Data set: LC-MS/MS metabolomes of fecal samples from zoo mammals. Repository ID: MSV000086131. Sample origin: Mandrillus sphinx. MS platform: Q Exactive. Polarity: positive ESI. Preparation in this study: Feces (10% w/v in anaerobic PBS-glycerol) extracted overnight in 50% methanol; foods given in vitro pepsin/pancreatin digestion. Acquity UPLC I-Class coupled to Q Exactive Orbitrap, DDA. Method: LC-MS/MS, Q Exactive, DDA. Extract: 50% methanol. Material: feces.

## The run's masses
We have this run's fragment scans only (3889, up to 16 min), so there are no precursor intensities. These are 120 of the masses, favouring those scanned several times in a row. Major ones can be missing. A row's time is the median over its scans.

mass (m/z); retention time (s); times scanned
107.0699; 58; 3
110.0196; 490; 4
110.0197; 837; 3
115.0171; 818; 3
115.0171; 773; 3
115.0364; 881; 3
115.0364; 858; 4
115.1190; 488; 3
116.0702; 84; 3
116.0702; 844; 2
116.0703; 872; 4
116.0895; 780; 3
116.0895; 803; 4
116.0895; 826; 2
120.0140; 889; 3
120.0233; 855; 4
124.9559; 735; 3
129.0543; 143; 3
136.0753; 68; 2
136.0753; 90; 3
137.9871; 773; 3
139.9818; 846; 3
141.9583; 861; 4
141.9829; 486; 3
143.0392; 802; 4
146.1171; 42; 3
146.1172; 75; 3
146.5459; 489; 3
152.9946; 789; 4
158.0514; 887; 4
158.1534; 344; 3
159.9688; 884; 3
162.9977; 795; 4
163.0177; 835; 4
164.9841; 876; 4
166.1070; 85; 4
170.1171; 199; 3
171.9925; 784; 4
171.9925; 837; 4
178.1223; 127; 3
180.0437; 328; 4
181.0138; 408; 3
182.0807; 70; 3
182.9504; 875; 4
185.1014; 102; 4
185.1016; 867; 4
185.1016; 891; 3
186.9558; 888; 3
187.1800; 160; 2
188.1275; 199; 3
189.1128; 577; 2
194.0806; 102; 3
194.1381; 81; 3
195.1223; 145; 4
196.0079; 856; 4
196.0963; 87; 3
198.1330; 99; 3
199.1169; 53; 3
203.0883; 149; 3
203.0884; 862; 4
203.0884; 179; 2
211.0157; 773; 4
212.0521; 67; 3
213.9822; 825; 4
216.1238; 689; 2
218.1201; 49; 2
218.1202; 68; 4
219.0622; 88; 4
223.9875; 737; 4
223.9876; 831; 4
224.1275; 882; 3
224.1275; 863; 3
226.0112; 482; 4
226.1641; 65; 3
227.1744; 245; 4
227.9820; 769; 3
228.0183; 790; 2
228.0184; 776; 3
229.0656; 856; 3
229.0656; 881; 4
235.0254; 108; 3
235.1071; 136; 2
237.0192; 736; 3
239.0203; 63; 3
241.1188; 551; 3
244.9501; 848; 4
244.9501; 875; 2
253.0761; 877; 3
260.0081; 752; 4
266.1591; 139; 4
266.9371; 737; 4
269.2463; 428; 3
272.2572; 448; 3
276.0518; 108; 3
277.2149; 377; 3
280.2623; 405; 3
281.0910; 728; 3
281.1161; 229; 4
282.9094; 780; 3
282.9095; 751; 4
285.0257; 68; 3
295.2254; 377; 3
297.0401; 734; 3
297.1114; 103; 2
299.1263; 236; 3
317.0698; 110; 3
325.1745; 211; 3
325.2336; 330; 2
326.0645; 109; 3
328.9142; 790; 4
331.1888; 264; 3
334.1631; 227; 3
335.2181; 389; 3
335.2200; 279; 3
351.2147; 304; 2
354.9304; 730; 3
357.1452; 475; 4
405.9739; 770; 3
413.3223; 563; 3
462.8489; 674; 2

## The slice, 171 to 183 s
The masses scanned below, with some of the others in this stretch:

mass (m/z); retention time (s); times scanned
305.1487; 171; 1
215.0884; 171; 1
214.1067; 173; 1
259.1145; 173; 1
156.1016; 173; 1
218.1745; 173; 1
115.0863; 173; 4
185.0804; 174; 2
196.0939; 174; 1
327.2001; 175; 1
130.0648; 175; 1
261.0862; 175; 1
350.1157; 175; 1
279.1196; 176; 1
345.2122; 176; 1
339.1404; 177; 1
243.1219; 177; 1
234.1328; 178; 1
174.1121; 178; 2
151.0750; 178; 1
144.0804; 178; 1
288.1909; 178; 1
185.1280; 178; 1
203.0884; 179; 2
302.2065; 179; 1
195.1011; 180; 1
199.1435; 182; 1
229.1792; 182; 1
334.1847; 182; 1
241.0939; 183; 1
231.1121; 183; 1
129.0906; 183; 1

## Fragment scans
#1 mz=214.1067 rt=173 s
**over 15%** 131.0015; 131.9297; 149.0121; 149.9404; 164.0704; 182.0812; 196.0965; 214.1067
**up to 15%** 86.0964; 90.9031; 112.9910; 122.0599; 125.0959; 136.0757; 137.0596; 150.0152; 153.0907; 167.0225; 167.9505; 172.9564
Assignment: C10H16NO4+; most likely C10H15NO4 as [M+H]+. No structure assigned. Much of the strong signal is not assigned to this ion.

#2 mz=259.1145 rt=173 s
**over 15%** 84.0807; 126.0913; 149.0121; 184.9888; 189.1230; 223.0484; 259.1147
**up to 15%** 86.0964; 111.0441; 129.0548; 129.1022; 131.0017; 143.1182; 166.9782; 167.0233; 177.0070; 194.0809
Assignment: Fragments with one fitting formula: 126.0913 C7H12NO+.

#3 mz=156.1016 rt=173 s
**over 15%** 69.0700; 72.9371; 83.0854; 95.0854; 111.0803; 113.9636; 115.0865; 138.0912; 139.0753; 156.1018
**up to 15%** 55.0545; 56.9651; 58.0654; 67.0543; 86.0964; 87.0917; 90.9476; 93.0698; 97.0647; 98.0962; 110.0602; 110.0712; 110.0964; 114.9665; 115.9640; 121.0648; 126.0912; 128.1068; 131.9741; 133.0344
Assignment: Tentative composition C8H14NO2+. (p = 0.82).
Peaks:
m/z 156.1018 C8H14NO2+ (precursor)
m/z 139.0753 C8H11O2+
m/z 138.0912 C8H12NO+
m/z 128.1068 C7H14NO+
m/z 126.0912 C7H12NO+
m/z 121.0648 C8H9O+
m/z 111.0803 C7H11O+
m/z 110.0964 C7H12N+
m/z 110.0602 C6H8NO+
m/z 97.0647 C6H9O+
m/z 95.0854 C7H11+
m/z 93.0698 C7H9+
m/z 86.0964 C5H12N+
m/z 83.0854 C6H11+
m/z 69.0700 C5H9+
m/z 67.0543 C5H7+
m/z 58.0654 C3H8N+
m/z 55.0545 C4H7+

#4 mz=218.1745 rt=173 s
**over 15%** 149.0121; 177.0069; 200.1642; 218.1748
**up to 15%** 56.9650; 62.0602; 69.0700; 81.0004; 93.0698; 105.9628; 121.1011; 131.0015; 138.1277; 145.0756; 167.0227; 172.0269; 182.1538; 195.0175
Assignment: Tentatively 9-(2-hydroxyethylamino)nonanoic acid, O=C(O)CCCCCCCCNCCO (C11H23NO3, [M+H]+).

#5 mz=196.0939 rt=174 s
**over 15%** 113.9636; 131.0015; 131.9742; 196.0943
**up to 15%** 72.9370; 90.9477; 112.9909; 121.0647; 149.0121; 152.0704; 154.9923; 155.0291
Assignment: Reads as inorganic or metal-containing ion. This scan alone may not settle the call. (p = 0.78)

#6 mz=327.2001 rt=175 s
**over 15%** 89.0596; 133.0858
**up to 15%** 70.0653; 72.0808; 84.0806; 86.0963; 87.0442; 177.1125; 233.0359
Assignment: [M+H]+ of C14H30O8: heptaethylene glycol, OCCOCCOCCOCCOCCOCCOCCO. (p = 0.98). Likely class: Organooxygen compounds.
Peaks:
m/z 133.0858 C6H13O3+ from *CCOCCOCCO
m/z 89.0596 C4H9O2+ from *CCOCCO
Structure candidates for C14H30O8 [M+H]+, most likely first:
heptaethylene glycol, OCCOCCOCCOCCOCCOCCOCCO: 98%
none of these: 2%

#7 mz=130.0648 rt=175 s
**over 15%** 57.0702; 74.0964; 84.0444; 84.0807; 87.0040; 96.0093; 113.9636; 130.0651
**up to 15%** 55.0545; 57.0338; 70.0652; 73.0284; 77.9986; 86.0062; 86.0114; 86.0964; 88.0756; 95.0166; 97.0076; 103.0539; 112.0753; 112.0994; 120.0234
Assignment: Tentative composition C9H8N+. Possibly formed in the source.

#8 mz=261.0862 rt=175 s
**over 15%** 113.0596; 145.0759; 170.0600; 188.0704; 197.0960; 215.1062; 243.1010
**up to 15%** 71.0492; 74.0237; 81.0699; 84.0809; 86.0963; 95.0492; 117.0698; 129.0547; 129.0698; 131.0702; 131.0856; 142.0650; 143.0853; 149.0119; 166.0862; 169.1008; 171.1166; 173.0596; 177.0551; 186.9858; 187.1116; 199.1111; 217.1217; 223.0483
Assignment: Composition C13H13N2O4+; not identified further. This scan alone may not settle the call. (p = 0.90).
Peaks:
m/z 188.0704 C11H10NO2+
m/z 173.0596 C11H9O2+
m/z 170.0600 C11H8NO+
m/z 145.0759 C9H9N2+
m/z 143.0853 C11H11+
m/z 129.0698 C10H9+
m/z 129.0547 C6H9O3+
m/z 117.0698 C9H9+
m/z 113.0596 C6H9O2+
m/z 95.0492 C6H7O+
m/z 74.0237 C2H4NO2+
m/z 71.0492 C4H7O+

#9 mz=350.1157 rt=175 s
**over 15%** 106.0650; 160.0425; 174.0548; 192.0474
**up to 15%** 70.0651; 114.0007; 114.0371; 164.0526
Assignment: C16H19N3O4S, seen as [M+H]+. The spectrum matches Ampicillin, CC1(C)SC2C(N=C(O)C(N)c3ccccc3)C(=O)N2C1C(=O)O (MSI level 2). Compound class: Organoheterocyclic compounds / Lactams.
Peaks:
m/z 192.0474 C10H10NOS+
m/z 174.0548 C10H8NO2+
m/z 164.0526 C9H10NS+
m/z 160.0425 C6H10NO2S+
m/z 114.0371 C5H8NS+
m/z 114.0007 C4H4NOS+
m/z 106.0650 C7H8N+ from *C(N)c1ccccc1
m/z 70.0651 C4H8N+

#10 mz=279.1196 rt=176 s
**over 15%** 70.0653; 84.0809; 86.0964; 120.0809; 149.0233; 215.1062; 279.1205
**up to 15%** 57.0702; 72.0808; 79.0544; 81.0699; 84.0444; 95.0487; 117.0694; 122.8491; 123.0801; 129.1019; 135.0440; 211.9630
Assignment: Fragments with one fitting formula: 129.1019 C6H13N2O+, 123.0801 C8H11O+, 117.0694 C9H9+, 95.0487 C6H7O+, 86.0964 C5H12N+, 84.0809 C5H10N+, 84.0444 C4H6NO+, 81.0699 C6H9+, 79.0544 C6H7+, 72.0808 C4H10N+, 70.0653 C4H8N+, 57.0702 C4H9+. Often a marker: 86.0964 (leucine or isoleucine immonium), 84.0809 (lysine or pipecolate immonium), 70.0653 (proline immonium); isomers are possible.

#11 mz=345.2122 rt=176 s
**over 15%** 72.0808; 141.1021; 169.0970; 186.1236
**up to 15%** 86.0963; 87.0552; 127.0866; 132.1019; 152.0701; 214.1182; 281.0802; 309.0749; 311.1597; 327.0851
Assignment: C15H29N4O5+; most likely C15H28N4O5 as [M+H]+. No structure assigned. (p = 0.96).
Peaks:
m/z 214.1182 C9H16N3O3+
m/z 186.1236 C8H16N3O2+
m/z 169.0970 C8H13N2O2+
m/z 141.1021 C7H13N2O+
m/z 132.1019 C6H14NO2+
m/z 127.0866 C6H11N2O+
m/z 87.0552 C3H7N2O+
m/z 86.0963 C5H12N+
m/z 72.0808 C4H10N+
Structure candidates for C15H28N4O5 [M+H]+, most likely first:
Asn-Val-Ile, CCC(C)C(NC(=O)C(NC(=O)C(N)CC(N)=O)C(C)C)C(=O)O: 11%
Asn-Val-Leu, CC(C)CC(NC(=O)C(NC(=O)C(N)CC(N)=O)C(C)C)C(=O)O: 5%
none of these: 84%

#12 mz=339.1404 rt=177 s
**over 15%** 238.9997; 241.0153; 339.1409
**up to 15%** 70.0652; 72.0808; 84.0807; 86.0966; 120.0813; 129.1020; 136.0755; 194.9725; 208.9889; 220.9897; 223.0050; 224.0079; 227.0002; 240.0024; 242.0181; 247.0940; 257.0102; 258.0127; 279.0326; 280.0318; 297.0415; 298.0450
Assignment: Fragments with one fitting formula: 129.1020 C6H13N2O+, 86.0966 C5H12N+, 84.0807 C5H10N+, 72.0808 C4H10N+, 70.0652 C4H8N+. Often a marker: 86.0966 (leucine or isoleucine immonium); isomers are possible.

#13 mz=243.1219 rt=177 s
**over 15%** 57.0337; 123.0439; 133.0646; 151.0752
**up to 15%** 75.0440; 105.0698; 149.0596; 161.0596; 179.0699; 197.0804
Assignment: C12H19O5+; most likely C12H18O5 as [M+H]+. No structure assigned. (p = 0.99).
Peaks:
m/z 179.0699 C10H11O3+
m/z 161.0596 C10H9O2+
m/z 151.0752 C9H11O2+
m/z 149.0596 C9H9O2+
m/z 133.0646 C9H9O+
m/z 123.0439 C7H7O2+
m/z 105.0698 C8H9+
m/z 75.0440 C3H7O2+
m/z 57.0337 C3H5O+

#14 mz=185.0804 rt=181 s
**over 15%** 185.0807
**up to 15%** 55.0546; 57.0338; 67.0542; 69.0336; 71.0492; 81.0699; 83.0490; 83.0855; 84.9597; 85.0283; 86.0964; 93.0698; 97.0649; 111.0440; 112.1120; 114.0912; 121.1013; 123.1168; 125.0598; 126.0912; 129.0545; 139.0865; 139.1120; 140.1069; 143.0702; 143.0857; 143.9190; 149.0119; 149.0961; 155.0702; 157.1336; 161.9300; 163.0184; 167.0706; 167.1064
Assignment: Precursor loses H2O to 167.0706, CH2O to 155.0702, C2H2O to 143.0702. Fragments with one fitting formula: 167.0706 C9H11O3+, 155.0702 C8H11O3+, 143.0702 C7H11O3+, 139.0865 C7H11N2O+, 129.0545 C6H9O3+, 125.0598 C7H9O2+, 111.0440 C6H7O2+, 97.0649 C6H9O+, 93.0698 C7H9+, 85.0283 C4H5O2+, 83.0855 C6H11+, 83.0490 C5H7O+, 81.0699 C6H9+, 71.0492 C4H7O+, 69.0336 C4H5O+, 67.0542 C5H7+, 57.0338 C3H5O+, 55.0546 C4H7+.

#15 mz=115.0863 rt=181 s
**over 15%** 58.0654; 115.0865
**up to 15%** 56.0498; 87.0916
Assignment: Tentatively 1,3-Dimethyl-2-imidazolidinone, CN1CCN(C)C1=O (C5H10N2O, [M+H]+). (p = 0.68).
Peaks:
m/z 115.0865 C5H11N2O+ (precursor)
m/z 87.0916 C4H11N2+
m/z 58.0654 C3H8N+
m/z 56.0498 C3H6N+
Structure candidates for C5H10N2O [M+H]+, most likely first:
1,3-Dimethyl-2-imidazolidinone, CN1CCN(C)C1=O: 68%
1-methylpiperazin-2-one, CN1CCNCC1=O: 7%
none of these: 25%

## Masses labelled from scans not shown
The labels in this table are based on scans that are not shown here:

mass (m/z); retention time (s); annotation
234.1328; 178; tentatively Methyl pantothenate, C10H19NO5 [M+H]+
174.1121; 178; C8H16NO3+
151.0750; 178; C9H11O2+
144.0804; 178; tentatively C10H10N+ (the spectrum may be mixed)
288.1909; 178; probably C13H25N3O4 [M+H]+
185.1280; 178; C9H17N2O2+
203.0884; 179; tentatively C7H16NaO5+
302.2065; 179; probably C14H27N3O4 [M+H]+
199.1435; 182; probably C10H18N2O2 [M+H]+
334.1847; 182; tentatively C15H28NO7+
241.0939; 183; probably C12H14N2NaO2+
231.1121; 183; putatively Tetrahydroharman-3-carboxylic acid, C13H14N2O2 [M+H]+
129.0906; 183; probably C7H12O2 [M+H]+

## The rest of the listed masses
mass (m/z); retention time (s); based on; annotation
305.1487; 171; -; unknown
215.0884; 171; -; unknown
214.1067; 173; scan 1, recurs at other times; probably C10H15NO4 [M+H]+ (the spectrum may be mixed) (perhaps background, or a peak's tail)
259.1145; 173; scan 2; unknown
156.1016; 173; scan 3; tentatively C8H14NO2+
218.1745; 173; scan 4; tentatively 9-(2-hydroxyethylamino)nonanoic acid, C11H23NO3 [M+H]+
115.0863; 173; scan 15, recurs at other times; tentatively 1,3-Dimethyl-2-imidazolidinone, C5H10N2O [M+H]+ (perhaps background, or a peak's tail)
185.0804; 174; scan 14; unknown
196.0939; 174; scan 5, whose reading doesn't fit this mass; unknown
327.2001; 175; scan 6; heptaethylene glycol, C14H30O8 [M+H]+, usually a lab contaminant
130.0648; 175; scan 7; tentatively C9H8N+
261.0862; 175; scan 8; probably C13H13N2O4+
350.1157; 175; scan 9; putatively Ampicillin, C16H19N3O4S [M+H]+
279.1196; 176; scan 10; unknown
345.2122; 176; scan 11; probably C15H28N4O5 [M+H]+
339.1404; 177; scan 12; unknown
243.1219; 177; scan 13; probably C12H18O5 [M+H]+
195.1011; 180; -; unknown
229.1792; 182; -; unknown